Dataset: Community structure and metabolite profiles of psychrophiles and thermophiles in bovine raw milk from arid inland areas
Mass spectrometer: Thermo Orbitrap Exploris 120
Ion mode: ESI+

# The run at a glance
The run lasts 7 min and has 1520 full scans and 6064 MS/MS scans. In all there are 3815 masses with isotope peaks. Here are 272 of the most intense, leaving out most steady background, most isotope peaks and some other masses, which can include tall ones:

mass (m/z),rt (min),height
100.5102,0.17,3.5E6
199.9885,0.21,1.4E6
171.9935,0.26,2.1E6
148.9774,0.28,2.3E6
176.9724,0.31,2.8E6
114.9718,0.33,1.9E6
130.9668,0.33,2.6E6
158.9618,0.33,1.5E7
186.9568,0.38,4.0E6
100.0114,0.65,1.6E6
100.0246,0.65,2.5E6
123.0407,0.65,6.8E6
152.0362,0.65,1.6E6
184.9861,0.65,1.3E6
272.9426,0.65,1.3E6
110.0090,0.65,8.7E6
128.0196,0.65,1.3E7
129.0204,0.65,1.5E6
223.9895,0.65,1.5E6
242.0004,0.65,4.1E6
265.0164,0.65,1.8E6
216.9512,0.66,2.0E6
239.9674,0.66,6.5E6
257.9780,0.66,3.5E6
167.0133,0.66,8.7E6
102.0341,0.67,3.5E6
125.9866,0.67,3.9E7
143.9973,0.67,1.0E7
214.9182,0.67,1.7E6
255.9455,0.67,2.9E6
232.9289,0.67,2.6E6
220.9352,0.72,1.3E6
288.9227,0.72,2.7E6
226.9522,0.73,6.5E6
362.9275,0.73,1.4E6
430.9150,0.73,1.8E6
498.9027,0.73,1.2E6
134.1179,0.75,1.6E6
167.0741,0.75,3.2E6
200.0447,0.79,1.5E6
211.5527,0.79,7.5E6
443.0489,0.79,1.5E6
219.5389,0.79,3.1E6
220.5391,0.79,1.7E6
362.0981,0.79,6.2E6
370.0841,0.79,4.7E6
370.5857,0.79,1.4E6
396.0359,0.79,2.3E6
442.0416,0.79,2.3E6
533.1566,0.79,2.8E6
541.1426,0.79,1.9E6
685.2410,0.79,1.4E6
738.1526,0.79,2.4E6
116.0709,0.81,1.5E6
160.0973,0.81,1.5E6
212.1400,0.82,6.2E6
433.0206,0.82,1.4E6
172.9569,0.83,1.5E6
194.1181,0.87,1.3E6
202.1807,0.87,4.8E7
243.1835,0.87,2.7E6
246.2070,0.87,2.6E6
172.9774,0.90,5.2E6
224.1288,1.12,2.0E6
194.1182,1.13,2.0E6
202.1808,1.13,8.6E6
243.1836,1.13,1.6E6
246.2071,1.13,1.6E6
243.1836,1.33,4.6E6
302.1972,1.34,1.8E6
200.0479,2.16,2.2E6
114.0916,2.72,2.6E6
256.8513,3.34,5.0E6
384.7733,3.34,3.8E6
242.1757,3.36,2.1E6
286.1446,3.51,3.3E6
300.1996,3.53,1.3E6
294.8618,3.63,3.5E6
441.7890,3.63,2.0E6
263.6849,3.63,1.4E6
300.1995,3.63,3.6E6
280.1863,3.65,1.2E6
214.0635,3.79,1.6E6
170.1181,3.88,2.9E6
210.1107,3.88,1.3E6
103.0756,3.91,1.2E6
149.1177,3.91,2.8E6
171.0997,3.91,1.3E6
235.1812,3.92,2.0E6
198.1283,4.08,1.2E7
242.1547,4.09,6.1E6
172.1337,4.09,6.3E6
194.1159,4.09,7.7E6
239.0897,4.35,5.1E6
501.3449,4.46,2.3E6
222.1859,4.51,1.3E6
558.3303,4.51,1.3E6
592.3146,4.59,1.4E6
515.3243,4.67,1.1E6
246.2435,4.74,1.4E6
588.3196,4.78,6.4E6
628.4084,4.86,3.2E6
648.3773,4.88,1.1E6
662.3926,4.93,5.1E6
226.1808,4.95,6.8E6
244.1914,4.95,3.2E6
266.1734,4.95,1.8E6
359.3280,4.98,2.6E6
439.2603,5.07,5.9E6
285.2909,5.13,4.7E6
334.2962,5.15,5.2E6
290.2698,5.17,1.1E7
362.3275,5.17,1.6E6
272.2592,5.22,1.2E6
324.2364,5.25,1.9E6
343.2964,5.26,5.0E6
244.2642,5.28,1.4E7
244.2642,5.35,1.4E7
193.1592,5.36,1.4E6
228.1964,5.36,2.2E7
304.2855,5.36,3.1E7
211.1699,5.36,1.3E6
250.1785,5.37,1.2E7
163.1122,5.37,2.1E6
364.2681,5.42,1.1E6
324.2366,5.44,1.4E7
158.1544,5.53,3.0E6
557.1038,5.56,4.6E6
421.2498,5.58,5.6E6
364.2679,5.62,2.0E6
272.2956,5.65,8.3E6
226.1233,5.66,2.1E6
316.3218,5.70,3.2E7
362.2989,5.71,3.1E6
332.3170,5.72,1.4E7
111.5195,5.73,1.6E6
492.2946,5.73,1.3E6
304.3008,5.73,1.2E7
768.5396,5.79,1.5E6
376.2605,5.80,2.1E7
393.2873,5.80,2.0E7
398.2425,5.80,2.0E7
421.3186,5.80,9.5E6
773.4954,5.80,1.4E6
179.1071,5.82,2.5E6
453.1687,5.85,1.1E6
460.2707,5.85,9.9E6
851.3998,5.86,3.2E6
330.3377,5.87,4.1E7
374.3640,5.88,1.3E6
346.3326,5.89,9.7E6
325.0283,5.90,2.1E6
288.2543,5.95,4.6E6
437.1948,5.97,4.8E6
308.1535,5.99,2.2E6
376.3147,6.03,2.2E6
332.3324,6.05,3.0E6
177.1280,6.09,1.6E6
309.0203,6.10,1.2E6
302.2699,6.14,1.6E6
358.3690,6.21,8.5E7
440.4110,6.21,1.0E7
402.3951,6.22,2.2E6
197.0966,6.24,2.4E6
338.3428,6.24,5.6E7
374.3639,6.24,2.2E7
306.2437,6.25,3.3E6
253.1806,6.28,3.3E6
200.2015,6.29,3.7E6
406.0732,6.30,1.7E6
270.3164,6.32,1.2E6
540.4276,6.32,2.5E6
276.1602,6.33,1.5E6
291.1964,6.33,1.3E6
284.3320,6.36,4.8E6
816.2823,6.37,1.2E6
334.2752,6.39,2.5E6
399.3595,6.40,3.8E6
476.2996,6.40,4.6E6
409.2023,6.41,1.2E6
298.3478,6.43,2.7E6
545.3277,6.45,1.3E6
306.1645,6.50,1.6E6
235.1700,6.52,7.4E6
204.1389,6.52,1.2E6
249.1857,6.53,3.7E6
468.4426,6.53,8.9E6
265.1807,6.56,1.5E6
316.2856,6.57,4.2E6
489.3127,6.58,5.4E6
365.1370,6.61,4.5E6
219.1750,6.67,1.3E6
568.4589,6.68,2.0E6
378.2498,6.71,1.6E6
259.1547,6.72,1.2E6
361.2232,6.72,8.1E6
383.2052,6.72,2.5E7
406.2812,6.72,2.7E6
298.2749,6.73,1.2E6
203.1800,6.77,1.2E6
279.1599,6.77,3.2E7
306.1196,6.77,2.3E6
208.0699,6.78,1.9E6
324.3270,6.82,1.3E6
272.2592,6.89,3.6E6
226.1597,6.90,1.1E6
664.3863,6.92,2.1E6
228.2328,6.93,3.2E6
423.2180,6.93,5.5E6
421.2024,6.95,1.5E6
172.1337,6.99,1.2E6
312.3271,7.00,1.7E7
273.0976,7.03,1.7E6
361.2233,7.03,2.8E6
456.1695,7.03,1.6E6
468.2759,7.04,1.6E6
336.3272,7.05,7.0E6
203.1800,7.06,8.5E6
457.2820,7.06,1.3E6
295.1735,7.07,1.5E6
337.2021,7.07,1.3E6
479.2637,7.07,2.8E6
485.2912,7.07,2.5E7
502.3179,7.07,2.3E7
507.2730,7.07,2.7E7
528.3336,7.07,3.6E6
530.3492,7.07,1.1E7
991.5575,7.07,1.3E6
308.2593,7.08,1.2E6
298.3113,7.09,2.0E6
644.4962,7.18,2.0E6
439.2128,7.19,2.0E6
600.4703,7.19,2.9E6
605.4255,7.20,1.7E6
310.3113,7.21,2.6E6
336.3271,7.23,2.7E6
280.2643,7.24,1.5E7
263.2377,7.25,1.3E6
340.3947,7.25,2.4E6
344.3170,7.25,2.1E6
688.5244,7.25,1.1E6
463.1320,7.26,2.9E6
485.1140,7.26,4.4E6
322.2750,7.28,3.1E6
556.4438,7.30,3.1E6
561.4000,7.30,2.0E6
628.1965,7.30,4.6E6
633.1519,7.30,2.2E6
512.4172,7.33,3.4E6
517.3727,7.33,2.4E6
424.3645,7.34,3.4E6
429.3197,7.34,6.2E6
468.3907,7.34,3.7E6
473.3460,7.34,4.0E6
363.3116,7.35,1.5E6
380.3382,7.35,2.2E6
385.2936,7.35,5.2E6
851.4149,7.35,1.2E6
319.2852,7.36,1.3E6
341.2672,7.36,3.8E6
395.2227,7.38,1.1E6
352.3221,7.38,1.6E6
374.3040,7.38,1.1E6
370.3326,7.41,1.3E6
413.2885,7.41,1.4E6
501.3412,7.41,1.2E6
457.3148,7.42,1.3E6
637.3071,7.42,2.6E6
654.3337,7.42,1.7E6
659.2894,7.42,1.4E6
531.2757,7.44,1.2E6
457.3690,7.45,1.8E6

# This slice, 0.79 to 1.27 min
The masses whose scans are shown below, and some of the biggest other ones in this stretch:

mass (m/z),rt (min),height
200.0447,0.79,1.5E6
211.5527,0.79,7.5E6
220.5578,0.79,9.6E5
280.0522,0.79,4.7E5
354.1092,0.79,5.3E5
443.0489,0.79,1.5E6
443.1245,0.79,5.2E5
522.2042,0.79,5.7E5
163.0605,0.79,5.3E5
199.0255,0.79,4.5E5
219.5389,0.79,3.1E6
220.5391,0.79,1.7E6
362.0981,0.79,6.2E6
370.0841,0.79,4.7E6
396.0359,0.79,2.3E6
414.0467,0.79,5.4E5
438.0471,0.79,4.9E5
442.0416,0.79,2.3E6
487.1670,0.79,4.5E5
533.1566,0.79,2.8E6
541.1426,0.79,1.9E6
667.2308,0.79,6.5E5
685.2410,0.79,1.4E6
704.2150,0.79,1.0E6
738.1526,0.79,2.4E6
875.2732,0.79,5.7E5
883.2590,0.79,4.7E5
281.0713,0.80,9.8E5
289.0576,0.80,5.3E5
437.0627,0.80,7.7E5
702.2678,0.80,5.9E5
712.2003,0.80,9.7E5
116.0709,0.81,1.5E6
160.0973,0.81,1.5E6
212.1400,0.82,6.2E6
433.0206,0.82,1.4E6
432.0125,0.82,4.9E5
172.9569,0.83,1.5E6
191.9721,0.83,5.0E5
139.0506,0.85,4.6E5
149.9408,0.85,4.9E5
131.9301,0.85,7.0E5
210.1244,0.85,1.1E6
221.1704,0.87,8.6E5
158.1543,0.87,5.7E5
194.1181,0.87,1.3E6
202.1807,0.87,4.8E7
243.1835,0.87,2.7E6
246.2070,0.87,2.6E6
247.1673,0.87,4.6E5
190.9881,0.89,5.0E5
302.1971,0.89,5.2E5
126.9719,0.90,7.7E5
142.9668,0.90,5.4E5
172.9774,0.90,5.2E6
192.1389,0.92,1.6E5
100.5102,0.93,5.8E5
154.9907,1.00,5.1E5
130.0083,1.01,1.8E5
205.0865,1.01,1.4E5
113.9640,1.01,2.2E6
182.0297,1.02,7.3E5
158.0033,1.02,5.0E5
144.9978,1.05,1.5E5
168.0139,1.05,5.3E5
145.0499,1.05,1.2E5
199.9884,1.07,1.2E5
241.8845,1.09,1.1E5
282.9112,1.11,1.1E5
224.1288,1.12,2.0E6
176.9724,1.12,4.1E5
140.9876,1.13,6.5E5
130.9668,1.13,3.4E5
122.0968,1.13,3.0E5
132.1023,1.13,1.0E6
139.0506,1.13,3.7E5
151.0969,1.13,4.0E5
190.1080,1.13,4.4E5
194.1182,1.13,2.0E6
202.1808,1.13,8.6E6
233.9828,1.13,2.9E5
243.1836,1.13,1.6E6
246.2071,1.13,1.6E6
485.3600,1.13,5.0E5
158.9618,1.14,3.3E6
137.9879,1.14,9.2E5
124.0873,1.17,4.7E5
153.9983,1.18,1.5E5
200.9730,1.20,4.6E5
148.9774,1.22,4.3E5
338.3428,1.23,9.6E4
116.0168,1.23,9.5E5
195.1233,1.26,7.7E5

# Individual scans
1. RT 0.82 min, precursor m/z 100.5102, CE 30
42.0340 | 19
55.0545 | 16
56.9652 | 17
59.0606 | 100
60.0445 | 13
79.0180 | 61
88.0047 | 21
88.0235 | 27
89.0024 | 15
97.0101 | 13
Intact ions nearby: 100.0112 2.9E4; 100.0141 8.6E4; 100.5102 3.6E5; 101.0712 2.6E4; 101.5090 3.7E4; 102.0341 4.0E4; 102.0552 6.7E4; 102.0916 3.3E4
Formula: undetermined. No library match.

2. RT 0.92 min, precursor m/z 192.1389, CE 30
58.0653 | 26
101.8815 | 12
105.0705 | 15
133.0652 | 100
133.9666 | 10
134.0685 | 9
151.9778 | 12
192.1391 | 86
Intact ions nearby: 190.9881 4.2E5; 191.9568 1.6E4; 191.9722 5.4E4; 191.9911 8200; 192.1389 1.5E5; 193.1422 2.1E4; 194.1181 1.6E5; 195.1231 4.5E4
Composition C12H18NO+; not identified further.
Peaks:
  m/z 58.0653 C3H8N+
  m/z 105.0705 C8H9+
  m/z 133.0652 C9H9O+
  m/z 192.1391 C12H18NO+ (precursor)

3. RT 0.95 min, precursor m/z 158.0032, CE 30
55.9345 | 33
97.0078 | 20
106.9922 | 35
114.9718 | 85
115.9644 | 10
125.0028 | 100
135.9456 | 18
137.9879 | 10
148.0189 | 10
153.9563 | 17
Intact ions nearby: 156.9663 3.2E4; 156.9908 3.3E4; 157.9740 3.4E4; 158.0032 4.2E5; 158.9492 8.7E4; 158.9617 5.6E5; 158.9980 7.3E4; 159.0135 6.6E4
Likely inorganic or metal-containing ion.

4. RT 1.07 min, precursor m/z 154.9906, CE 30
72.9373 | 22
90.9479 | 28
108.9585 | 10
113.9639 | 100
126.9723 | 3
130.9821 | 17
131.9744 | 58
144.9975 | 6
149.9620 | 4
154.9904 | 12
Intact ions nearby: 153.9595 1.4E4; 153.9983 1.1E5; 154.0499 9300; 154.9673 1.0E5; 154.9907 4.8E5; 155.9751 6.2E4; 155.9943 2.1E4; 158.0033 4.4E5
Likely inorganic or metal-containing ion.

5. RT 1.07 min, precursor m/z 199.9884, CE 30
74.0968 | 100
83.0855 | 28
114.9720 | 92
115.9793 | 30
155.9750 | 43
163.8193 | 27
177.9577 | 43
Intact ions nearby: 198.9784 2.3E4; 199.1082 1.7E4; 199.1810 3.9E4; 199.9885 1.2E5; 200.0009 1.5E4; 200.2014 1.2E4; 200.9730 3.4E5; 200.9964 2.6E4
Likely inorganic or metal-containing ion.

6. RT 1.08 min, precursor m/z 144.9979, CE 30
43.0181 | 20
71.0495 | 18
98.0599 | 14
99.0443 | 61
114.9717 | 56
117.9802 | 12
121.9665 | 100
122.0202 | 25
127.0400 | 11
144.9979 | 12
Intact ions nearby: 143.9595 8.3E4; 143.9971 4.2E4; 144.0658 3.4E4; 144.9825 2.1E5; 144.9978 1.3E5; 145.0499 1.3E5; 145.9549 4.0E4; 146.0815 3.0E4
Formula: undetermined. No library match. The spectrum may be mixed.

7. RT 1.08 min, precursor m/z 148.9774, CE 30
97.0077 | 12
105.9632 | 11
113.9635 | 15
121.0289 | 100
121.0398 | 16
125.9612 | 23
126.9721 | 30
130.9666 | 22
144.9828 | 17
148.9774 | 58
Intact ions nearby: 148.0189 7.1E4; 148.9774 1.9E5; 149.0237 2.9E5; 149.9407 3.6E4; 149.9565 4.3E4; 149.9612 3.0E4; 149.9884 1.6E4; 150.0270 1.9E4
Likely iron adduct ion: FeC3H6N2Na+. A better scan would help confirm this. The spectrum may be mixed.

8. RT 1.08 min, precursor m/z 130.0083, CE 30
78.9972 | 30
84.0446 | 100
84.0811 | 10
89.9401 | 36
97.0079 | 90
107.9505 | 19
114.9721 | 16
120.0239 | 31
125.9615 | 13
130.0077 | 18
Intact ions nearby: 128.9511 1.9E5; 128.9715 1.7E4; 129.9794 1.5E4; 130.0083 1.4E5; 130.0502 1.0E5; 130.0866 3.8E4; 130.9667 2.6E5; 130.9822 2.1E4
Formula: undetermined. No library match. The spectrum may be mixed.

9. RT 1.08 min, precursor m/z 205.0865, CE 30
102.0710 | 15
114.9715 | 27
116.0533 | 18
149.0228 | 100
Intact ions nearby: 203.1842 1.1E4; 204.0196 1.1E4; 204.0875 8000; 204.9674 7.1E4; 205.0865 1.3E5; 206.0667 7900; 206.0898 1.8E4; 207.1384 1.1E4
Ion formula probably C12H13O3+.
Peaks:
  m/z 149.0228 C8H5O3+

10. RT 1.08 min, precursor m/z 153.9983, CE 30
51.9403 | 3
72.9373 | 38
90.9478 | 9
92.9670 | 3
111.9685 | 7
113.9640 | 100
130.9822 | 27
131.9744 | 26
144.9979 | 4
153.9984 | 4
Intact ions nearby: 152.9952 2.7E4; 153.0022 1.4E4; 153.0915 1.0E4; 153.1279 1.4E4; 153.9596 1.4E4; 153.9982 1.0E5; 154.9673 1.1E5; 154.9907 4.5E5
Likely inorganic or metal-containing ion.

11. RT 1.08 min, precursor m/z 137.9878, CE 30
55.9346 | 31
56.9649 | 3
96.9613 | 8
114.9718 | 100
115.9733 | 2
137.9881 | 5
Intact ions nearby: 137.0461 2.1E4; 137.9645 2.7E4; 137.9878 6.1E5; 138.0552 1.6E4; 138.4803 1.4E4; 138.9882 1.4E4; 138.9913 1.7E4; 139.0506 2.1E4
Likely inorganic or metal-containing ion.

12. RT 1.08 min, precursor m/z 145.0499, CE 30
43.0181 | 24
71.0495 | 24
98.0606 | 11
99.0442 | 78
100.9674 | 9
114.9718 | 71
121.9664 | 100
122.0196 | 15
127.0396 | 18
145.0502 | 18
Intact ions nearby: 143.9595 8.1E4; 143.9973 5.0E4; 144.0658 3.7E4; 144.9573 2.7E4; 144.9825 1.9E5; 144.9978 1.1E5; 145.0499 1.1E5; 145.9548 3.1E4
Composition C6H9O4+; not identified further. Much of the strong signal is not assigned to this ion. The spectrum may be mixed.

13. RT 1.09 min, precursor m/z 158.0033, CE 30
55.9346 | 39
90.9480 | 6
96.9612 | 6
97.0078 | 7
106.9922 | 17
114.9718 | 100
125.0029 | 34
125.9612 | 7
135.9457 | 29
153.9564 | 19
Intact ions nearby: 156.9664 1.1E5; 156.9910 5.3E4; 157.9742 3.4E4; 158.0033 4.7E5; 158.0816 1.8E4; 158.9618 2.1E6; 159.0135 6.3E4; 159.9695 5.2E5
Likely inorganic or metal-containing ion.

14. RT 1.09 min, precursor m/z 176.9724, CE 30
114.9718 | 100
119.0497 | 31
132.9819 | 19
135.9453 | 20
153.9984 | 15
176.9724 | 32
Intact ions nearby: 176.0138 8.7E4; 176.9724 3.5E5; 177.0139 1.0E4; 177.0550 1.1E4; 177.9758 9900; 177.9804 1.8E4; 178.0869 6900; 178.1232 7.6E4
Likely inorganic or metal-containing ion.

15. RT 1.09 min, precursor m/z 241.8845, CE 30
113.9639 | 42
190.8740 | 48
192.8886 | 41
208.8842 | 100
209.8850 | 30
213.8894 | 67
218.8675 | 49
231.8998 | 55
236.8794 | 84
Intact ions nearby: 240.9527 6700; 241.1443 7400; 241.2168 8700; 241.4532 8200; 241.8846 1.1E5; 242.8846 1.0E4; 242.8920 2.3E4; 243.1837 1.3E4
Likely inorganic or metal-containing ion.

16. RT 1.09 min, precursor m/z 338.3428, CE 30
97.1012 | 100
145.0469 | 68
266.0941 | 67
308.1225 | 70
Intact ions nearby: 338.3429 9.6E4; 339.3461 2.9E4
Composition C22H44NO+; not identified further. Much of the strong signal is not assigned to this ion.

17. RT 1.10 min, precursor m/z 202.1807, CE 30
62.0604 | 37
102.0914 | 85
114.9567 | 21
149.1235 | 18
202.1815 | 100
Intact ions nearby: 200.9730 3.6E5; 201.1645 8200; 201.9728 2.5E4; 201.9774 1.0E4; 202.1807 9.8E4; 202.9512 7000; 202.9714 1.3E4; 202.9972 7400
Tentatively 4-Hydroxy-1-(2-hydroxyethyl)-2,2,6,6-tetramethylpiperidine, CC1(C)CC(O)CC(C)(C)N1CCO (C11H23NO2, [M+H]+).
Possible structures for C11H23NO2 [M+H]+ (probability):
  4-Hydroxy-1-(2-hydroxyethyl)-2,2,6,6-tetramethylpiperidine, CC1(C)CC(O)CC(C)(C)N1CCO, p=68%
  something else, p=32%
Peaks:
  m/z 62.0604 C2H8NO+
  m/z 102.0914 C5H12NO+
  m/z 202.1815 C11H24NO2+ (precursor)

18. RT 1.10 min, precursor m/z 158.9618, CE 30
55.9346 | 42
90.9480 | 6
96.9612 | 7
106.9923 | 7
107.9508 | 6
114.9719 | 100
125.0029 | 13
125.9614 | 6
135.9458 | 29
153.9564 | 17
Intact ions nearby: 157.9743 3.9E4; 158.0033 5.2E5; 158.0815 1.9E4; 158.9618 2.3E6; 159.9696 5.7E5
Likely salt cluster ion.

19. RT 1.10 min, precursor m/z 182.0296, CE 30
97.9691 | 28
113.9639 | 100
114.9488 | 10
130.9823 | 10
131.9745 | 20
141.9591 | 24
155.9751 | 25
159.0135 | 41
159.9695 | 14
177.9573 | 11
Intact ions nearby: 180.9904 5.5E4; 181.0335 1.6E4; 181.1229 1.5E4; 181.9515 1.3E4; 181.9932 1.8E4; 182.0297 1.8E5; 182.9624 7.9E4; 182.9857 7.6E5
Likely inorganic or metal-containing ion.

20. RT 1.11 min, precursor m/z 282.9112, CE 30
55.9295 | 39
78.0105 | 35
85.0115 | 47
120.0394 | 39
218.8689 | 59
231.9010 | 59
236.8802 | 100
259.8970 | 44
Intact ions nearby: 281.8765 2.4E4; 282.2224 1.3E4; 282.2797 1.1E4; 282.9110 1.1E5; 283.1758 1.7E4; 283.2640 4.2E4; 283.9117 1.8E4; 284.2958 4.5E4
Likely inorganic or metal-containing ion.

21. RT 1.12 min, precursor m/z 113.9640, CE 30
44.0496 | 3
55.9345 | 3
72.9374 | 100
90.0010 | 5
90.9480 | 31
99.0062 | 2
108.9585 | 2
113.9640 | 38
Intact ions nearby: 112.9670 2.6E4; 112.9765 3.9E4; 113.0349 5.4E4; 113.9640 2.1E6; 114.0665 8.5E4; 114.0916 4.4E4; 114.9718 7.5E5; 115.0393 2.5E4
Likely iron adduct ion: FeC2H4NO+.

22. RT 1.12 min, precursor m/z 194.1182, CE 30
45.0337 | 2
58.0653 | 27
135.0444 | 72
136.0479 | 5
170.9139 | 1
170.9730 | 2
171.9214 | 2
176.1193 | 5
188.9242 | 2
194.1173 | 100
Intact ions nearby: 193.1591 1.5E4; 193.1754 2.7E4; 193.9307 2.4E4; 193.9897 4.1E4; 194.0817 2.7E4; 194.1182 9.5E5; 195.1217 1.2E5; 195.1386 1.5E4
Tentatively (4-carboxyphenyl)methyl-trimethylazanium, C[N+](C)(C)Cc1ccc(C(=O)O)cc1 (C11H16NO2, [M]+).
Possible structures for C11H16NO2 [M]+ (probability):
  (4-carboxyphenyl)methyl-trimethylazanium, C[N+](C)(C)Cc1ccc(C(=O)O)cc1, p=56%
  (3-carboxyphenyl)methyl-trimethylazanium, C[N+](C)(C)Cc1cccc(C(=O)O)c1, p=6%
  something else, p=38%
Peaks:
  m/z 58.0653 C3H8N+
  m/z 135.0444 C8H7O2+
  m/z 194.1173 C11H16NO2+ (precursor)

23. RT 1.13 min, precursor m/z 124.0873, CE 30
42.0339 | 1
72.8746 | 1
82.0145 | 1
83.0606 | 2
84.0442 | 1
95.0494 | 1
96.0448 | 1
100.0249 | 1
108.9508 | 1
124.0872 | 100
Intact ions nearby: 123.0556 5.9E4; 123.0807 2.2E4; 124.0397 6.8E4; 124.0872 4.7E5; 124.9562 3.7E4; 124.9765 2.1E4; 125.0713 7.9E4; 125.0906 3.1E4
Ion formula probably C6H10N3+.

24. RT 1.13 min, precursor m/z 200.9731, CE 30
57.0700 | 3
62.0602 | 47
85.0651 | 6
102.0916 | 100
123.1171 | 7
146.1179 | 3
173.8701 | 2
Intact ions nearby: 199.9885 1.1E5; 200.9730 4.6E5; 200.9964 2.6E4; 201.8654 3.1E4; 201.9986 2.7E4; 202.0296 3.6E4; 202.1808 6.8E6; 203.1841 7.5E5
Likely inorganic or metal-containing ion. A better scan would help confirm this.

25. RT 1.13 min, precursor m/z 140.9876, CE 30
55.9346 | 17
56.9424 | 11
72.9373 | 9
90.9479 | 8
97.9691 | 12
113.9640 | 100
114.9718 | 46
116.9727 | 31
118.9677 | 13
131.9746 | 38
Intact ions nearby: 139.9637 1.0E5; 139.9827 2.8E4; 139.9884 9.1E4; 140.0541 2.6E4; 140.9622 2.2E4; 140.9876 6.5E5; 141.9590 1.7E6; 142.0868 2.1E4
Likely inorganic or metal-containing ion.

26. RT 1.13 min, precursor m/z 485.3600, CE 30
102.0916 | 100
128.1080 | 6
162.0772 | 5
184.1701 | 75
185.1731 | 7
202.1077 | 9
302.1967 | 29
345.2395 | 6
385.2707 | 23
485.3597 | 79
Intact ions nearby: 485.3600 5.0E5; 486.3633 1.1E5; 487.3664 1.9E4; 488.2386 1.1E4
Composition C26H49N2O6+; not identified further. Likely class: Piperidines.
Peaks:
  m/z 102.0916 C5H12NO+
  m/z 128.1080 C7H14NO+
  m/z 162.0772 C6H12NO4+
  m/z 184.1701 C11H22NO+
  m/z 202.1077 C9H16NO4+
  m/z 302.1967 C15H28NO5+
  m/z 345.2395 C17H33N2O5+
  m/z 385.2707 C20H37N2O5+
  m/z 485.3597 C26H49N2O6+ (precursor)

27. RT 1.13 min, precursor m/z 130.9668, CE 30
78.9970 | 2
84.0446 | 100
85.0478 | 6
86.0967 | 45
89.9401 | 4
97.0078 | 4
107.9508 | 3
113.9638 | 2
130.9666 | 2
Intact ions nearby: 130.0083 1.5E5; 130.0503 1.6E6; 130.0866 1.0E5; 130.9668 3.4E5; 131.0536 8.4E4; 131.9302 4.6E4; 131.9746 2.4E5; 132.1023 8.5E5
Likely iron adduct ion: FeC2H5NO2+. A better scan would help confirm this.

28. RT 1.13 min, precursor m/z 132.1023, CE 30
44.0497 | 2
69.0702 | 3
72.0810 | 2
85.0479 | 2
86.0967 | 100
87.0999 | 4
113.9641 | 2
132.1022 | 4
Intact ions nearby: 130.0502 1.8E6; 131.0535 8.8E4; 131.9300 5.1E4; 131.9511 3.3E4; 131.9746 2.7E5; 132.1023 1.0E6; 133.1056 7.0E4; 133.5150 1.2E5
[M+H]+ of C6H13NO2; a weak lead is Leucine, CC(C)CC(N)C(=O)O or something close to it. Likely class: Carboxylic acids and derivatives.
Possible structures for C6H13NO2 [M+H]+ (probability):
  Leucine, CC(C)CC(N)C(=O)O, p=48%
  Isoleucine, CCC(C)C(N)C(=O)O, p=9%
  something else, p=43%
Peaks:
  m/z 86.0967 C5H12N+
  m/z 132.1022 C6H14NO2+ (precursor)

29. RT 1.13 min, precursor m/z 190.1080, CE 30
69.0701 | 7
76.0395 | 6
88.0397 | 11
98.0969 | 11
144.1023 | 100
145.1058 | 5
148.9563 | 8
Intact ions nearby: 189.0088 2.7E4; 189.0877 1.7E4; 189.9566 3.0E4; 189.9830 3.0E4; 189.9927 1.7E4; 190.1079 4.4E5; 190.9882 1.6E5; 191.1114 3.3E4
Composition C8H16NO4+; not identified further. Likely class: Carboxylic acids and derivatives.
Peaks:
  m/z 69.0701 C5H9+
  m/z 76.0395 C2H6NO2+
  m/z 88.0397 C3H6NO2+
  m/z 98.0969 C6H12N+
  m/z 144.1023 C7H14NO2+

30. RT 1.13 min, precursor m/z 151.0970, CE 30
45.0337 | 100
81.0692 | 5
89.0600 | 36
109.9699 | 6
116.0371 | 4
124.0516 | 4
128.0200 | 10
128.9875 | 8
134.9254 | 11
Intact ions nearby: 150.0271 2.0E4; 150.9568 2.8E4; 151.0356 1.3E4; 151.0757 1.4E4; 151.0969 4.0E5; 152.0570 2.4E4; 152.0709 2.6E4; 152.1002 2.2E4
[M+H]+ of C6H14O4, probably Triethylene glycol, OCCOCCOCCO.
Possible structures for C6H14O4 [M+H]+ (probability):
  Triethylene glycol, OCCOCCOCCO, p=78%
  something else, p=22%
Peaks:
  m/z 45.0337 C2H5O+
  m/z 89.0600 C4H9O2+

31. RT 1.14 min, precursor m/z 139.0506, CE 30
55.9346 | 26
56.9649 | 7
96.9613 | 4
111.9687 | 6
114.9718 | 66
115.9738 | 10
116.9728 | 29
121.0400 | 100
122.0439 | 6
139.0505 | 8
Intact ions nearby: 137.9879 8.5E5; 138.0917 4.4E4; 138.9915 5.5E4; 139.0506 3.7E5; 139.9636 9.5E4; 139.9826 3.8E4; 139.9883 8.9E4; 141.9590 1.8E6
Ion C6H7N2O2+, likely [M+H]+ of C6H6N2O2; structure open. Much of the strong signal is not assigned to this ion.

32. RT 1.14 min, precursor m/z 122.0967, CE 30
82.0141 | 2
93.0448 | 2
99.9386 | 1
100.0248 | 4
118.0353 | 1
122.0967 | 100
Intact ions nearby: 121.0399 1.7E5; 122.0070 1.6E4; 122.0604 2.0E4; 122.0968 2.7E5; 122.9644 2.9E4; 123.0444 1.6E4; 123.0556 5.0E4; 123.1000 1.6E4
Ion formula probably C8H12N+.

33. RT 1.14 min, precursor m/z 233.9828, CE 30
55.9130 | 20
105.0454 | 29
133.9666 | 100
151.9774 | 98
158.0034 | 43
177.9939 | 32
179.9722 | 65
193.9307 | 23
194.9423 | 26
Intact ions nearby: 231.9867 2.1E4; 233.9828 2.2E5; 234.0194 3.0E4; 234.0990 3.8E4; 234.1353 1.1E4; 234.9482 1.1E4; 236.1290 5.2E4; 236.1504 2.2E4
Likely inorganic or metal-containing ion.

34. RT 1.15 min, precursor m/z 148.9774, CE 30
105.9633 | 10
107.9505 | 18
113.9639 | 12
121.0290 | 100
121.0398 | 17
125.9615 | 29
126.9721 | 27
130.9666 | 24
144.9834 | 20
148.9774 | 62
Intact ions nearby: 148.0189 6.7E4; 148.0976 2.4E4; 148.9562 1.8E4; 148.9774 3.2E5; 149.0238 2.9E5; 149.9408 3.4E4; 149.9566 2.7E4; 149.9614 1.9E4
Likely iron adduct ion: FeC3H6N2Na+. A better scan would help confirm this. The spectrum may be mixed.

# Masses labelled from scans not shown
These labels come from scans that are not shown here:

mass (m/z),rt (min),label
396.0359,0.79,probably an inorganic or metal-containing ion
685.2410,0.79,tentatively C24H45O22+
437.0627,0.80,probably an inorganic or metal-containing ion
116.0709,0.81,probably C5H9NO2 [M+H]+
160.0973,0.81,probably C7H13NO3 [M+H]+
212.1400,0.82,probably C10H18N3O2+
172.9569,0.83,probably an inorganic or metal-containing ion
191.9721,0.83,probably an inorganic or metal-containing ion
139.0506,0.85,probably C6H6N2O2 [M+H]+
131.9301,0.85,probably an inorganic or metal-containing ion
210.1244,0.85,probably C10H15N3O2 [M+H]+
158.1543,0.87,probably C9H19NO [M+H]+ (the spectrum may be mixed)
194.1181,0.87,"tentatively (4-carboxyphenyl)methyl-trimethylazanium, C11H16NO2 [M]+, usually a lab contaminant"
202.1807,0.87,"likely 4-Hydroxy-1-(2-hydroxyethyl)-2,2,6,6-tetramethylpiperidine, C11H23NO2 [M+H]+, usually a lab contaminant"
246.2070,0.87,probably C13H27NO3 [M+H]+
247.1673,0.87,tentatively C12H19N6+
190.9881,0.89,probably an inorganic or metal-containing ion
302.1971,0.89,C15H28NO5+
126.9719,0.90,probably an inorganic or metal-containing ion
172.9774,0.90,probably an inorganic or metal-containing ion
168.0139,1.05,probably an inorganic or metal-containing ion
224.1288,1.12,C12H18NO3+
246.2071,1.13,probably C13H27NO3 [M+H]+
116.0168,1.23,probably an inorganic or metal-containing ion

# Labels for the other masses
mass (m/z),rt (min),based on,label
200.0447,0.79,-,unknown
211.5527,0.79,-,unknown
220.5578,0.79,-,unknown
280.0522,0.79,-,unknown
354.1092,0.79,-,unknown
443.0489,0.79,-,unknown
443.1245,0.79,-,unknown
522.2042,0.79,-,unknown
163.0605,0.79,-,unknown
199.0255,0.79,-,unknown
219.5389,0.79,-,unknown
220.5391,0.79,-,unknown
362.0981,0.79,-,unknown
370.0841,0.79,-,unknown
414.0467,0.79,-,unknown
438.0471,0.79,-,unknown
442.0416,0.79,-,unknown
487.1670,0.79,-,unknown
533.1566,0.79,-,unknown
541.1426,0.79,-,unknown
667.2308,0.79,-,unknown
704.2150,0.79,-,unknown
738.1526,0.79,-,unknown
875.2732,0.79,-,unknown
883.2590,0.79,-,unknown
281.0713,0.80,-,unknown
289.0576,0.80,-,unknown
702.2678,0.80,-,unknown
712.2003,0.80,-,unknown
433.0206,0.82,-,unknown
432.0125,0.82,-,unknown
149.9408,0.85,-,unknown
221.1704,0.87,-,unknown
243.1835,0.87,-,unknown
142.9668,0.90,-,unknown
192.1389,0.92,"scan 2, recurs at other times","C12H18NO+ (perhaps background, or a peak's tail)"
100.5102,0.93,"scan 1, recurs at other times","unknown (perhaps background, or a peak's tail)"
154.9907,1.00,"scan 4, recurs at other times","probably an inorganic or metal-containing ion (perhaps background, or a peak's tail)"
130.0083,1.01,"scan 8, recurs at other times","unknown (perhaps background, or a peak's tail)"
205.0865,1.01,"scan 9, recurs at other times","tentatively C12H13O3+ (perhaps background, or a peak's tail)"
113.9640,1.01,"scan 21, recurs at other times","probably an iron adduct ion (perhaps background, or a peak's tail)"
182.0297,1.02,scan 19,probably an inorganic or metal-containing ion
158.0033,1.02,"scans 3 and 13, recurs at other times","probably an inorganic or metal-containing ion (perhaps background, or a peak's tail)"
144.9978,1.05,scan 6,unknown
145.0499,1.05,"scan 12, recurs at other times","probably C6H9O4+ (the spectrum may be mixed) (perhaps background, or a peak's tail)"
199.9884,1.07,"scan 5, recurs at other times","probably an inorganic or metal-containing ion (perhaps background, or a peak's tail)"
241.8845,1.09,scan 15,probably an inorganic or metal-containing ion
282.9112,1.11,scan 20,probably an inorganic or metal-containing ion
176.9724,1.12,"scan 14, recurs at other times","probably an inorganic or metal-containing ion (perhaps background, or a peak's tail)"
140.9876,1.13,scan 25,probably an inorganic or metal-containing ion
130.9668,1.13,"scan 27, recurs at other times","probably an iron adduct ion (perhaps background, or a peak's tail)"
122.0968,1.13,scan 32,tentatively C8H12N+
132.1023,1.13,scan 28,"tentatively Leucine or an isomer, C6H13NO2 [M+H]+"
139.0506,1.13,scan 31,probably C6H6N2O2 [M+H]+ (the spectrum may be mixed)
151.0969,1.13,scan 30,"likely Triethylene glycol, C6H14O4 [M+H]+, usually a lab contaminant"
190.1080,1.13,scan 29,C8H16NO4+
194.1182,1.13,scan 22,"tentatively (4-carboxyphenyl)methyl-trimethylazanium, C11H16NO2 [M]+, usually a lab contaminant"
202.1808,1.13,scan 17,"tentatively 4-Hydroxy-1-(2-hydroxyethyl)-2,2,6,6-tetramethylpiperidine, C11H23NO2 [M+H]+, usually a lab contaminant"
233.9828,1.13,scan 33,probably an inorganic or metal-containing ion
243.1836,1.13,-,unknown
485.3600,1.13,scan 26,C26H49N2O6+
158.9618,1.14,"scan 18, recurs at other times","probably a salt cluster ion (perhaps background, or a peak's tail)"
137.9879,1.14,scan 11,probably an inorganic or metal-containing ion
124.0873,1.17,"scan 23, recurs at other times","tentatively C6H10N3+ (perhaps background, or a peak's tail)"
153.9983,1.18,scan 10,probably an inorganic or metal-containing ion
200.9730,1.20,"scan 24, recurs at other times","probably an inorganic or metal-containing ion (perhaps background, or a peak's tail)"
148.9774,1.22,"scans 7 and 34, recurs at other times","probably an iron adduct ion (perhaps background, or a peak's tail)"
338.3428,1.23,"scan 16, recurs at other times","probably C22H44NO+ (the spectrum may be mixed) (perhaps background, or a peak's tail)"
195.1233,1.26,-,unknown